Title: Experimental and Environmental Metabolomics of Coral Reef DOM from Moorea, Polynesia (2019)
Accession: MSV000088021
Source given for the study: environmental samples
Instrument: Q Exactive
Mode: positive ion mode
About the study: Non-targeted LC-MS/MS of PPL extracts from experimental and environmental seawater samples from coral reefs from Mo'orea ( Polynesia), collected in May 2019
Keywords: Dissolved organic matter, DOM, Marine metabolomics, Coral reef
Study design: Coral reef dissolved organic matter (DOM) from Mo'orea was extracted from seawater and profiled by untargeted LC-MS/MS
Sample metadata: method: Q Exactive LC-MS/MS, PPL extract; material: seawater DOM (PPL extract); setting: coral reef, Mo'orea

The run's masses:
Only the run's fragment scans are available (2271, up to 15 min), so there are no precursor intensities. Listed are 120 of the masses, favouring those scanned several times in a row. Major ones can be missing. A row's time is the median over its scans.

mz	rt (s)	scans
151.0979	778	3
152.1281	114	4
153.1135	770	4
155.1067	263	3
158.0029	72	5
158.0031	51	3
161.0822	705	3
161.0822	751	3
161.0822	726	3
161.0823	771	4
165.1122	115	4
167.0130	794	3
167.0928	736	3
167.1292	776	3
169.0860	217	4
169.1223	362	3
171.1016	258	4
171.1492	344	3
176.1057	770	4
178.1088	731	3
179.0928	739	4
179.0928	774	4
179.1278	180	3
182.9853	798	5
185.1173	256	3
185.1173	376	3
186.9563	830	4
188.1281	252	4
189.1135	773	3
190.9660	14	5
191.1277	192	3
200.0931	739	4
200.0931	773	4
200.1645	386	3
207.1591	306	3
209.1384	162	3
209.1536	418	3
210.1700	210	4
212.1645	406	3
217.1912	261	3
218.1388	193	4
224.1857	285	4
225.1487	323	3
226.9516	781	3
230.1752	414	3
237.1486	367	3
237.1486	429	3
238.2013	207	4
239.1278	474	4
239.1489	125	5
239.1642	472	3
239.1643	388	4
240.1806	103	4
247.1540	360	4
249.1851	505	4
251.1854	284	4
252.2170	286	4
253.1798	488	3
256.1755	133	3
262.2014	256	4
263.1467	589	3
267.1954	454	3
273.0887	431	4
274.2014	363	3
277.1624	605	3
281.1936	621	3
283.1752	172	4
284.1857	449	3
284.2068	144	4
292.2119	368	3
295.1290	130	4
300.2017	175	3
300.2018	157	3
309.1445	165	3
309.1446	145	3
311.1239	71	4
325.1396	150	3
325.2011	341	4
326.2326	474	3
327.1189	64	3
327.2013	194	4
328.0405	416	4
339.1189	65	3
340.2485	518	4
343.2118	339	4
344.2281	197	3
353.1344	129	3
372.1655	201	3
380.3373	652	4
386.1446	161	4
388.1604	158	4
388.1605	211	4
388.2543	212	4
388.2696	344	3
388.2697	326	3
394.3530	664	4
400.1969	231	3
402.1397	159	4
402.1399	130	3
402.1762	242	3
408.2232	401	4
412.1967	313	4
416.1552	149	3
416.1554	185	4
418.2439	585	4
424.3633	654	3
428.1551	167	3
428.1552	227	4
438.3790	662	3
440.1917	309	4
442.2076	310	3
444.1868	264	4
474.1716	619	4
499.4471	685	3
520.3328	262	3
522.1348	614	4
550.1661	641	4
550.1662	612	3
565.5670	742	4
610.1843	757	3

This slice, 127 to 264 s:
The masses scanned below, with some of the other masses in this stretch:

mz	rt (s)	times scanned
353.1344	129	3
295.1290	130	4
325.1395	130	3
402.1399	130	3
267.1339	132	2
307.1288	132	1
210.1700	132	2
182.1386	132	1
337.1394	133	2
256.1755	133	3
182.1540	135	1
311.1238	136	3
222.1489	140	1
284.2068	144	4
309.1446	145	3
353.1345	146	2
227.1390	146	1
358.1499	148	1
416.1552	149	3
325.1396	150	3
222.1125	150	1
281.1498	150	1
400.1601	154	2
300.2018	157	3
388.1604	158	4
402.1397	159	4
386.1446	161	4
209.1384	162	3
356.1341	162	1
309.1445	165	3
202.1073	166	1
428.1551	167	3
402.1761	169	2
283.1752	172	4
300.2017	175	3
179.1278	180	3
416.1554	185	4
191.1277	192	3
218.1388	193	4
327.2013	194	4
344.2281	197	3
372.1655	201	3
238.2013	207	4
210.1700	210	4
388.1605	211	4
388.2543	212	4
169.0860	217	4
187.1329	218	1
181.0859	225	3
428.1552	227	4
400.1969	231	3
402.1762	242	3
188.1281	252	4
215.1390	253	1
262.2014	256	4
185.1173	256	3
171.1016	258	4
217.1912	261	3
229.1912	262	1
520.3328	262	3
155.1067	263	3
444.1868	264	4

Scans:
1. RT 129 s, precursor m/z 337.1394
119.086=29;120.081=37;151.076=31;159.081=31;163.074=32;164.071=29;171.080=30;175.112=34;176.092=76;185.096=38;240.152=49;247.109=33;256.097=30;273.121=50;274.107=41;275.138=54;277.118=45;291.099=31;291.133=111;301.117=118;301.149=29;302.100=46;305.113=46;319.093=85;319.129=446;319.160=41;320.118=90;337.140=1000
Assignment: Likely formula C16H20N2O6 ([M+H]+, ion C16H21N2O6+).
Peaks:
- m/z 337.140 C16H21N2O6+ (precursor)
- m/z 319.129 C16H19N2O5+ (H2O lost)
- m/z 305.113 C15H17N2O5+ (CH4O lost)
- m/z 291.133 C15H19N2O4+ (CH2O2 lost)
- m/z 277.118 C14H17N2O4+ (C2H4O2 lost)
- m/z 274.107 C15H16NO4+ (CH5NO2 lost)
- m/z 273.121 C12H19NO6+•
- m/z 256.097 C15H14NO3+
- m/z 247.109 C13H15N2O3+ (C3H6O3 lost)
- m/z 185.096 C13H13O+
- m/z 176.092 C7H14NO4+
- m/z 175.112 C12H15O+
- m/z 171.080 C12H11O+
- m/z 164.071 C9H10NO2+
- m/z 159.081 C11H11O+
- m/z 151.076 C9H11O2+
- m/z 120.081 C8H10N+
- m/z 119.086 C9H11+

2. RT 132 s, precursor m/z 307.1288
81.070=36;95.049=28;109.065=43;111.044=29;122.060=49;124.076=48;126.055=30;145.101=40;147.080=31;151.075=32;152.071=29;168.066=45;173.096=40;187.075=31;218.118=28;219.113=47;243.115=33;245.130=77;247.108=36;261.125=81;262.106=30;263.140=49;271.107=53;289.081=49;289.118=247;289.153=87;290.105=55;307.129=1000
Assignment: Likely formula C15H18N2O5 ([M+H]+, ion C15H19N2O5+).
Peaks:
- m/z 307.129 C15H19N2O5+ (precursor)
- m/z 289.118 C15H17N2O4+ (H2O lost)
- m/z 263.140 C14H19N2O3+ (CO2 lost)
- m/z 247.108 C13H15N2O3+ (C2H4O2 lost)
- m/z 245.130 C14H17N2O2+ (CH2O3 lost)
- m/z 219.113 C12H15N2O2+ (C3H4O3 lost)
- m/z 218.118 C13H16NO2+ (C2H3NO3 lost)
- m/z 187.075 C12H11O2+
- m/z 173.096 C12H13O+
- m/z 168.066 C8H10NO3+
- m/z 152.071 C8H10NO2+
- m/z 151.075 C9H11O2+
- m/z 147.080 C10H11O+
- m/z 145.101 C11H13+
- m/z 126.055 C6H8NO2+
- m/z 124.076 C7H10NO+
- m/z 122.060 C7H8NO+
- m/z 111.044 C6H7O2+
- m/z 109.065 C7H9O+
- m/z 95.049 C6H7O+
- m/z 81.070 C6H9+

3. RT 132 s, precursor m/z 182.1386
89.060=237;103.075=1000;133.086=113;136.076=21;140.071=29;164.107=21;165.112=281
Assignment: Likely Triethylene glycol monomethyl ether, COCCOCCOCCO (C7H16O4, [M+NH4]+). Class: Organooxygen compounds.
Ranked candidates for C7H16O4 [M+NH4]+:
- 0.80 Triethylene glycol monomethyl ether, COCCOCCOCCO
- 0.20 other
Peaks:
- m/z 165.112 C7H17O4+ (NH3 lost)
- m/z 133.086 C6H13O3+
- m/z 103.075 C5H11O2+ from *CCOCCOC
- m/z 89.060 C4H9O2+

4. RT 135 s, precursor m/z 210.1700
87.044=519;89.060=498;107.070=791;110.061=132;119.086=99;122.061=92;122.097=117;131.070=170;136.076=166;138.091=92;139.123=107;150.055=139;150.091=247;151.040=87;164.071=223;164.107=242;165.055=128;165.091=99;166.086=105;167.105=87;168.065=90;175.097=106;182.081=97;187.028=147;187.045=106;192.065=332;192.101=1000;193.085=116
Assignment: Tentative composition C9H24NO4+.

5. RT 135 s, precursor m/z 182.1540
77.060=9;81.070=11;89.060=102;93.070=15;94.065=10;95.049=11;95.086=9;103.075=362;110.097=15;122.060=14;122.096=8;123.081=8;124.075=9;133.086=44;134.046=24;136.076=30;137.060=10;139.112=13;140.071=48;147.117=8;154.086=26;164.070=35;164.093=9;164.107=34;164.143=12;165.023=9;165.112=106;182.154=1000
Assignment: Tentative composition C11H20NO+.

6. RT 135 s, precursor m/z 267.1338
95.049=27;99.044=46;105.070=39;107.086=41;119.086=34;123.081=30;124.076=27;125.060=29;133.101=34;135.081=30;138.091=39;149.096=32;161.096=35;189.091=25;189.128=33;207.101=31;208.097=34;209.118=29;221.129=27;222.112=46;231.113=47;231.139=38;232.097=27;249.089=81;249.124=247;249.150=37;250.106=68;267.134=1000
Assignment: Tentative composition C13H19N2O4+.
Peaks:
- m/z 267.134 C13H19N2O4+ (precursor)
- m/z 249.124 C13H17N2O3+ (H2O lost)
- m/z 232.097 C13H14NO3+ (H2O + NH3 lost)
- m/z 231.113 C13H15N2O2+ (2 H2O lost)
- m/z 222.112 C12H16NO3+ (CH3NO lost)
- m/z 221.129 C12H17N2O2+ (CH2O2 lost)
- m/z 209.118 C12H17O3+ (CH2N2O lost)
- m/z 208.097 C11H14NO3+ (C2H5NO lost)
- m/z 207.101 C12H15O3+ (CH4N2O lost)
- m/z 189.091 C12H13O2+ (CH6N2O2 lost)
- m/z 161.096 C11H13O+
- m/z 149.096 C10H13O+
- m/z 138.091 C8H12NO+
- m/z 135.081 C9H11O+
- m/z 133.101 C10H13+
- m/z 125.060 C7H9O2+
- m/z 124.076 C7H10NO+
- m/z 123.081 C8H11O+
- m/z 119.086 C9H11+
- m/z 107.086 C8H11+
- m/z 105.070 C8H9+
- m/z 99.044 C5H7O2+
- m/z 95.049 C6H7O+

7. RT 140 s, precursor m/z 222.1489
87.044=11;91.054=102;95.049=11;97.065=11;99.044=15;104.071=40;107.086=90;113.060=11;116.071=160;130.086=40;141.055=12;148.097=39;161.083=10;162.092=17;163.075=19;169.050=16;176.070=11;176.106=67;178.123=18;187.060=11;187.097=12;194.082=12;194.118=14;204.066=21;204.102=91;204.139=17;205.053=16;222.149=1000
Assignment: Composition C13H20NO2+; not identified further. A better scan would help confirm this.
Peaks:
- m/z 222.149 C13H20NO2+ (precursor)
- m/z 204.139 C13H18NO+ (H2O lost)
- m/z 194.118 C11H16NO2+ (C2H4 lost)
- m/z 178.123 C11H16NO+ (C2H4O lost)
- m/z 176.106 C11H14NO+ (C2H6O lost)
- m/z 163.075 C10H11O2+ (C3H9N lost)
- m/z 162.092 C10H12NO+ (C3H8O lost)
- m/z 130.086 C6H12NO2+ (C7H8 lost)
- m/z 116.071 C5H10NO2+
- m/z 113.060 C6H9O2+
- m/z 107.086 C8H11+
- m/z 104.071 C4H10NO2+
- m/z 99.044 C5H7O2+
- m/z 97.065 C6H9O+
- m/z 95.049 C6H7O+
- m/z 91.054 C7H7+
- m/z 87.044 C4H7O2+

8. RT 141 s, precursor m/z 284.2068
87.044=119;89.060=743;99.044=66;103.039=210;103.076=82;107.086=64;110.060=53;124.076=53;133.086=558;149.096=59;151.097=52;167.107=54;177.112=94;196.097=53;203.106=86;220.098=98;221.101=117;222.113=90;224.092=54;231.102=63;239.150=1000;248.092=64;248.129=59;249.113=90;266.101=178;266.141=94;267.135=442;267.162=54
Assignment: Likely formula C12H26O6 ([M+NH4]+, ion C12H30NO6+). Class: Organooxygen compounds. A better scan would help confirm this.
Ranked candidates for C12H26O6 [M+NH4]+:
- 0.49 3,6,9,12,15-Pentaoxaheptadecan-1-ol, CCOCCOCCOCCOCCOCCO
- 0.51 other
Peaks:
- m/z 239.150 C10H23O6+ (C2H7N lost)
- m/z 167.107 C10H15O2+
- m/z 151.097 C6H15O4+
- m/z 149.096 C10H13O+
- m/z 133.086 C6H13O3+
- m/z 107.086 C8H11+
- m/z 103.076 C5H11O2+
- m/z 103.039 C4H7O3+
- m/z 99.044 C5H7O2+
- m/z 89.060 C4H9O2+
- m/z 87.044 C4H7O2+

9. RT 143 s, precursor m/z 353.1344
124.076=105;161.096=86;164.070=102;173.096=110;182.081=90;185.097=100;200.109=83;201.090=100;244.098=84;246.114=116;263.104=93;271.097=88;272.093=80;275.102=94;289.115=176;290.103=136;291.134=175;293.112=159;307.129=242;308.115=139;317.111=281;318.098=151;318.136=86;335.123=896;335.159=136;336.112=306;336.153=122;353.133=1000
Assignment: Tentative composition C16H21N2O7+.
Peaks:
- m/z 353.133 C16H21N2O7+ (precursor)
- m/z 335.123 C16H19N2O6+ (H2O lost)
- m/z 318.098 C16H16NO6+ (H2O + NH3 lost)
- m/z 307.129 C15H19N2O5+ (CH2O2 lost)
- m/z 291.134 C15H19N2O4+ (CH2O3 lost)
- m/z 290.103 C15H16NO5+ (CH5NO2 lost)
- m/z 289.115 C12H19NO7+•
- m/z 272.093 C15H14NO4+
- m/z 263.104 C13H15N2O4+ (C3H6O3 lost)
- m/z 246.114 C14H16NO3+
- m/z 244.098 C14H14NO3+
- m/z 201.090 C13H13O2+
- m/z 185.097 C13H13O+
- m/z 182.081 C9H12NO3+
- m/z 173.096 C12H13O+
- m/z 164.070 C9H10NO2+
- m/z 161.096 C11H13O+
- m/z 124.076 C7H10NO+

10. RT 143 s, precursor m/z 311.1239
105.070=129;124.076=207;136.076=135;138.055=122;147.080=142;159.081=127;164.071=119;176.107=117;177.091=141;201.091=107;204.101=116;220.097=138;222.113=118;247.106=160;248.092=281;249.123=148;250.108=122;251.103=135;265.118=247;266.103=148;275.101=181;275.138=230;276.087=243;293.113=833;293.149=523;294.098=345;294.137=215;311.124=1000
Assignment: Tentatively NC(=O)CCC(NC(Cc1ccc(O)cc1)C(=O)O)C(=O)O or a related isomer (C14H18N2O6, [M+H]+).
Ranked candidates for C14H18N2O6 [M+H]+:
- 0.17 NC(=O)CCC(NC(Cc1ccc(O)cc1)C(=O)O)C(=O)O
- 0.83 other
Peaks:
- m/z 311.124 C14H19N2O6+ (precursor)
- m/z 294.098 C14H16NO6+ (NH3 lost)
- m/z 293.113 C14H17N2O5+ (H2O lost)
- m/z 276.087 C14H14NO5+ (H2O + NH3 lost)
- m/z 266.103 C13H16NO5+ (CH3NO lost)
- m/z 265.118 C13H17N2O4+ (CH2O2 lost)
- m/z 251.103 C12H15N2O4+ (C2H4O2 lost)
- m/z 250.108 C13H16NO4+ (CH3NO2 lost)
- m/z 249.123 C13H17N2O3+ (CH2O3 lost)
- m/z 248.092 C13H14NO4+ (CH5NO2 lost)
- m/z 222.113 C12H16NO3+ (C2H3NO3 lost)
- m/z 220.097 C12H14NO3+ (C2H5NO3 lost)
- m/z 204.101 C12H14NO2+
- m/z 201.091 C13H13O2+
- m/z 177.091 C11H13O2+
- m/z 176.107 C11H14NO+
- m/z 164.071 C9H10NO2+
- m/z 159.081 C11H11O+
- m/z 147.080 C10H11O+
- m/z 138.055 C7H8NO2+
- m/z 136.076 C8H10NO+
- m/z 124.076 C7H10NO+
- m/z 105.070 C8H9+

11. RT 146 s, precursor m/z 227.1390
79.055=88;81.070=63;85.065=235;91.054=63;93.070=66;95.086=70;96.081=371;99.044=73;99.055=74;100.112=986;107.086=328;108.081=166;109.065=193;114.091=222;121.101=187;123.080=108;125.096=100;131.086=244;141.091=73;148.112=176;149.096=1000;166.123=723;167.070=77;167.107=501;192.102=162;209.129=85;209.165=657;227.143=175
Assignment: Likely formula C11H18N2O3 ([M+H]+, ion C11H19N2O3+).
Peaks:
- m/z 209.129 C11H17N2O2+ (H2O lost)
- m/z 192.102 C11H14NO2+ (H2O + NH3 lost)
- m/z 167.107 C10H15O2+ (CH4N2O lost)
- m/z 167.070 C9H11O3+ (C2H8N2 lost)
- m/z 166.123 C10H16NO+ (CH3NO2 lost)
- m/z 149.096 C10H13O+ (CH6N2O2 lost)
- m/z 148.112 C10H14N+ (CH5NO3 lost)
- m/z 141.091 C8H13O2+ (C3H6N2O lost)
- m/z 131.086 C10H11+
- m/z 125.096 C8H13O+
- m/z 123.080 C8H11O+
- m/z 121.101 C9H13+
- m/z 114.091 C6H12NO+
- m/z 109.065 C7H9O+
- m/z 108.081 C7H10N+
- m/z 107.086 C8H11+
- m/z 100.112 C6H14N+
- m/z 99.055 C4H7N2O+
- m/z 99.044 C5H7O2+
- m/z 96.081 C6H10N+
- m/z 95.086 C7H11+
- m/z 93.070 C7H9+
- m/z 91.054 C7H7+
- m/z 85.065 C5H9O+
- m/z 81.070 C6H9+
- m/z 79.055 C6H7+

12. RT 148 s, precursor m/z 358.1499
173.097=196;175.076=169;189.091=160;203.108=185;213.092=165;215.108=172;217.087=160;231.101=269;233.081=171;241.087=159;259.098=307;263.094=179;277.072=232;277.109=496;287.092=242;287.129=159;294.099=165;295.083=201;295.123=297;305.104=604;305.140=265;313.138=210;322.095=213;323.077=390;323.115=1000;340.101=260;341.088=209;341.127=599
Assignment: Composition C16H24NO8+; not identified further. A better scan would help confirm this.

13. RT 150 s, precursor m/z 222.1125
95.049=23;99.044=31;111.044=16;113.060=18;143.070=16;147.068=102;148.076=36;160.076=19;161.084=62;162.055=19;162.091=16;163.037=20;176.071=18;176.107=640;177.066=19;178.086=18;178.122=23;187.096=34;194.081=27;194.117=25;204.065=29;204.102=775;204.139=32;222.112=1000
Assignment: Level 3: related to the [M+H]+ ion of 5-Methylmellein, Cc1ccc(O)c2c1CC(C)OC2=O, with +CH3N (+29.0265 Da). Ion C12H16NO3+, neutral C12H15NO3. The scaffold is a hypothesis.
Peaks:
- m/z 222.112 C12H16NO3+ (precursor)
- m/z 204.102 C12H14NO2+ (H2O lost)
- m/z 194.117 C11H16NO2+ (CO lost)
- m/z 176.107 C11H14NO+ (CH2O2 lost)

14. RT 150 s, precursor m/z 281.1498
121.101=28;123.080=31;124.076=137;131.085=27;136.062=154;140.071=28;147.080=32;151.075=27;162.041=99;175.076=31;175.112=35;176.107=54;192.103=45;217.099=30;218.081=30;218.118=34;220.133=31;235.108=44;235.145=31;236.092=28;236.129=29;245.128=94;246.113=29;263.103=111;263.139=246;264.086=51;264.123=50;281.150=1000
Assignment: Tentative composition C14H21N2O4+.
Peaks:
- m/z 281.150 C14H21N2O4+ (precursor)
- m/z 264.123 C14H18NO4+ (NH3 lost)
- m/z 263.139 C14H19N2O3+ (H2O lost)
- m/z 246.113 C14H16NO3+ (H2O + NH3 lost)
- m/z 245.128 C14H17N2O2+ (2 H2O lost)
- m/z 236.129 C13H18NO3+ (CH3NO lost)
- m/z 236.092 C12H14NO4+ (C2H7N lost)
- m/z 235.145 C13H19N2O2+ (CH2O2 lost)
- m/z 235.108 C12H15N2O3+ (C2H6O lost)
- m/z 220.133 C13H18NO2+ (CH3NO2 lost)
- m/z 218.118 C13H16NO2+ (CH5NO2 lost)
- m/z 218.081 C12H12NO3+
- m/z 192.103 C11H14NO2+ (C3H7NO2 lost)
- m/z 176.107 C11H14NO+
- m/z 175.112 C12H15O+
- m/z 175.076 C11H11O2+
- m/z 151.075 C9H11O2+
- m/z 147.080 C10H11O+
- m/z 140.071 C7H10NO2+
- m/z 131.085 C10H11+
- m/z 124.076 C7H10NO+
- m/z 123.080 C8H11O+
- m/z 121.101 C9H13+

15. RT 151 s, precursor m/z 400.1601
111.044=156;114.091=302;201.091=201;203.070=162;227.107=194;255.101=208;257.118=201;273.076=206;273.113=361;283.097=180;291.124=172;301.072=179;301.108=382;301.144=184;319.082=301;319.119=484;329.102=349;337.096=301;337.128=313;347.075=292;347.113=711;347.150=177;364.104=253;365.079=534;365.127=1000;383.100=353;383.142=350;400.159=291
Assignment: Composition C18H26NO9+; not identified further.
Peaks:
- m/z 400.159 C18H26NO9+ (precursor)
- m/z 347.113 C18H19O7+ (2 H2O + NH3 lost)
- m/z 337.128 C17H21O7+ (CH5NO2 lost)
- m/z 329.102 C18H17O6+
- m/z 319.082 C16H15O7+
- m/z 301.108 C17H17O5+
- m/z 301.072 C16H13O6+
- m/z 291.124 C16H19O5+
- m/z 283.097 C17H15O4+
- m/z 273.113 C16H17O4+
- m/z 273.076 C15H13O5+
- m/z 257.118 C16H17O3+
- m/z 255.101 C16H15O3+
- m/z 227.107 C15H15O2+
- m/z 203.070 C12H11O3+
- m/z 201.091 C13H13O2+
- m/z 111.044 C6H7O2+

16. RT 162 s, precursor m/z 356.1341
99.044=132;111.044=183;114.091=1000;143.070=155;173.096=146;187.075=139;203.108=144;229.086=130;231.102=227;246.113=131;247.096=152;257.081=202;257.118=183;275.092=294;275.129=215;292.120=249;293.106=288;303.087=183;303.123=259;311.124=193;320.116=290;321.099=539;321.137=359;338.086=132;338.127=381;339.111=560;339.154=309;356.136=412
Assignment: Composition C16H22NO8+; not identified further. A better scan would help confirm this.

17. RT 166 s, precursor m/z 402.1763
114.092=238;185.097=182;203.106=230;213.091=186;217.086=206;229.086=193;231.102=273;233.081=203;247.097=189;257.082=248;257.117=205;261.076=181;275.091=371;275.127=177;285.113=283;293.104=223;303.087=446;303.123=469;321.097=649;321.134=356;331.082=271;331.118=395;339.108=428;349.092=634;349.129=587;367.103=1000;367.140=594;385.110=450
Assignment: Composition C18H28NO9+; not identified further.
Peaks:
- m/z 367.140 C18H23O8+ (H2O + NH3 lost)
- m/z 349.129 C18H21O7+ (2 H2O + NH3 lost)
- m/z 339.108 C16H19O8+
- m/z 331.118 C18H19O6+
- m/z 321.134 C17H21O6+
- m/z 321.097 C16H17O7+
- m/z 303.123 C17H19O5+
- m/z 303.087 C16H15O6+
- m/z 285.113 C17H17O4+
- m/z 275.127 C16H19O4+
- m/z 275.091 C15H15O5+
- m/z 257.117 C16H17O3+
- m/z 217.086 C13H13O3+
- m/z 213.091 C14H13O2+
- m/z 203.106 C13H15O2+
- m/z 185.097 C13H13O+

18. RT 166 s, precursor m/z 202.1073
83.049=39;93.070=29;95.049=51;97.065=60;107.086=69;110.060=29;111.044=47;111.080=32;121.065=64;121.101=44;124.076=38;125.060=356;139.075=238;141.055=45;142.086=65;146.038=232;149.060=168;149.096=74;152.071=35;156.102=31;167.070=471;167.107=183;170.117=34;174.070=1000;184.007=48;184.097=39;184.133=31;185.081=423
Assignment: Mass differences fit NH3 to 185.081, H2O + NH3 to 167.070. Low-mass fragments fit 149.096 C10H13O+, 142.086 C7H12NO2+, 139.075 C8H11O2+, 125.060 C7H9O2+, 97.065 C6H9O+, 95.049 C6H7O+.

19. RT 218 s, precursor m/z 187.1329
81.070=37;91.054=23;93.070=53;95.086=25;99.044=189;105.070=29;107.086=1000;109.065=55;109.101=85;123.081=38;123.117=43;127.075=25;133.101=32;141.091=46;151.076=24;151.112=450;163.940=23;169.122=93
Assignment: Likely formula C10H18O3 ([M+H]+, ion C10H19O3+).
Peaks:
- m/z 169.122 C10H17O2+ (H2O lost)
- m/z 151.112 C10H15O+ (2 H2O lost)
- m/z 141.091 C8H13O2+ (C2H6O lost)
- m/z 123.117 C9H15+ (CH2O2 + H2O lost)
- m/z 109.101 C8H13+ (C2H6O3 lost)
- m/z 109.065 C7H9O+
- m/z 107.086 C8H11+
- m/z 99.044 C5H7O2+ (C5H12O lost)
- m/z 93.070 C7H9+

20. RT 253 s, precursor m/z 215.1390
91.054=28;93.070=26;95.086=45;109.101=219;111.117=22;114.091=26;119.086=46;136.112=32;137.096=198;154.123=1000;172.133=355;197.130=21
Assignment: Likely formula C10H18N2O3 ([M+H]+, ion C10H19N2O3+).
Ranked candidates for C10H18N2O3 [M+H]+:
- 0.35 Dethiobiotin, CC1NC(=O)NC1CCCCCC(=O)O
- 0.04 2-[1-[(carbamoylamino)methyl]cyclohexyl]acetic acid, NC(=O)NCC1(CC(=O)O)CCCCC1
- 0.61 other
Peaks:
- m/z 172.133 C9H18NO2+ (HNCO lost)
- m/z 154.123 C9H16NO+ (CH3NO2 lost)
- m/z 137.096 C9H13O+ (CH6N2O2 lost)
- m/z 119.086 C9H11+
- m/z 109.101 C8H13+
- m/z 95.086 C7H11+

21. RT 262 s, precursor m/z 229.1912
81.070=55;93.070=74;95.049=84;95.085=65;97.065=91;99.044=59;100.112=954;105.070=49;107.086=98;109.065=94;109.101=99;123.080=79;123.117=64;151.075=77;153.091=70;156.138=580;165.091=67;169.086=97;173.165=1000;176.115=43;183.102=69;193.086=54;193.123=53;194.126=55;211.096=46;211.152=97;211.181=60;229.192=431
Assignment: Composition C12H25N2O2+; not identified further.
Peaks:
- m/z 229.192 C12H25N2O2+ (precursor)
- m/z 211.181 C12H23N2O+ (H2O lost)
- m/z 173.165 C9H21N2O+ (C3H4O lost)
- m/z 156.138 C9H18NO+ (C3H7NO lost)
- m/z 123.117 C9H15+
- m/z 123.080 C8H11O+
- m/z 109.101 C8H13+
- m/z 109.065 C7H9O+
- m/z 107.086 C8H11+
- m/z 105.070 C8H9+
- m/z 100.112 C6H14N+
- m/z 99.044 C5H7O2+
- m/z 97.065 C6H9O+
- m/z 95.085 C7H11+
- m/z 95.049 C6H7O+
- m/z 93.070 C7H9+
- m/z 81.070 C6H9+

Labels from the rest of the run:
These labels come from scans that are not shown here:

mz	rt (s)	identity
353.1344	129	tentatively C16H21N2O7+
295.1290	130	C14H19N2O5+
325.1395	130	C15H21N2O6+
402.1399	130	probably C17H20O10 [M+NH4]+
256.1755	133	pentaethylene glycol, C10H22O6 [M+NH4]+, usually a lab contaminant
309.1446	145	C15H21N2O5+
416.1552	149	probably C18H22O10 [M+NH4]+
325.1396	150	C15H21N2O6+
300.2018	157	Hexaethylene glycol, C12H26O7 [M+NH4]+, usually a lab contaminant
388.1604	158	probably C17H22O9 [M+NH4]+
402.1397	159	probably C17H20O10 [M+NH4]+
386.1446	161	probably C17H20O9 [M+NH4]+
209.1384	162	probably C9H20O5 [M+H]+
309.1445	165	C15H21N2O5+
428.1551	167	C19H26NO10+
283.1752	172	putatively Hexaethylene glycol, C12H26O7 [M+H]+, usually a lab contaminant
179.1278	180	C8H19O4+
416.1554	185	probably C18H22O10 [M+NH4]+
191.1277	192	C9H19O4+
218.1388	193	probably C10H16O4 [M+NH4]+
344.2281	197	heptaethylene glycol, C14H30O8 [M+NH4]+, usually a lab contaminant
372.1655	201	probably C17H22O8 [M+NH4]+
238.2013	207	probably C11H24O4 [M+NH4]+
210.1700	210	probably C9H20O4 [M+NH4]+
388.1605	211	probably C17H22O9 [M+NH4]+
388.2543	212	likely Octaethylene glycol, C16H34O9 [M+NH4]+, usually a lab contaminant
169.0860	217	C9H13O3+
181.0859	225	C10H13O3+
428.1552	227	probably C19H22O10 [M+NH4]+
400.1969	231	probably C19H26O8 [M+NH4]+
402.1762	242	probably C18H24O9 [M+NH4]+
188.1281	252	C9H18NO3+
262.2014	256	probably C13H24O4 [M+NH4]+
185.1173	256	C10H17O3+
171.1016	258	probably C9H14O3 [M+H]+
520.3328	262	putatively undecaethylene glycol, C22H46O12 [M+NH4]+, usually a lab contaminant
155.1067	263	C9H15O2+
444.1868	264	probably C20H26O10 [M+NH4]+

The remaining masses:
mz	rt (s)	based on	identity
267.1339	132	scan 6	tentatively C13H19N2O4+
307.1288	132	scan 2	probably C15H18N2O5 [M+H]+
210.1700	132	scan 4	tentatively C9H24NO4+
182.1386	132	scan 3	likely Triethylene glycol monomethyl ether, C7H16O4 [M+NH4]+, usually a lab contaminant
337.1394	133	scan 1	probably C16H20N2O6 [M+H]+
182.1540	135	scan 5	tentatively C11H20NO+
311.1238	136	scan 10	tentatively NC(=O)CCC(NC(Cc1ccc(O)cc1)C(=O)O)C(=O)O or an isomer, C14H18N2O6 [M+H]+
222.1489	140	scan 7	probably C13H20NO2+
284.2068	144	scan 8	probably C12H26O6 [M+NH4]+
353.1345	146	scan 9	tentatively C16H21N2O7+
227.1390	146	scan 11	probably C11H18N2O3 [M+H]+
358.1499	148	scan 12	probably C16H24NO8+
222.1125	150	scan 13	probably C12H15NO3 [M+H]+
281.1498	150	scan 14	tentatively C14H21N2O4+
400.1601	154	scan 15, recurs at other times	C18H26NO9+ (perhaps background, or a peak's tail)
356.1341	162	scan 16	probably C16H22NO8+
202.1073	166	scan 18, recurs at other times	unknown (perhaps background, or a peak's tail)
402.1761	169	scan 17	C18H28NO9+
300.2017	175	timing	probably [M+NH4]+ of the molecule that gives 283.1752 (putatively Hexaethylene glycol), usually a lab contaminant
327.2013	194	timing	probably [M+H]+ of the molecule that gives 344.2281 (heptaethylene glycol), usually a lab contaminant
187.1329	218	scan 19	probably C10H18O3 [M+H]+
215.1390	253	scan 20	probably C10H18N2O3 [M+H]+
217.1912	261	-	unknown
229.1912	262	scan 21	C12H25N2O2+

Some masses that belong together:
- At 172 s, 2 masses probably come from one molecule, putatively Hexaethylene glycol (C12H26O7), usually a lab contaminant: 283.1752 [M+H]+ and 300.2017 [M+NH4]+.
- At 197 s, 2 masses probably come from one molecule, heptaethylene glycol (C14H30O8), usually a lab contaminant: 344.2281 [M+NH4]+ and 327.2013 [M+H]+.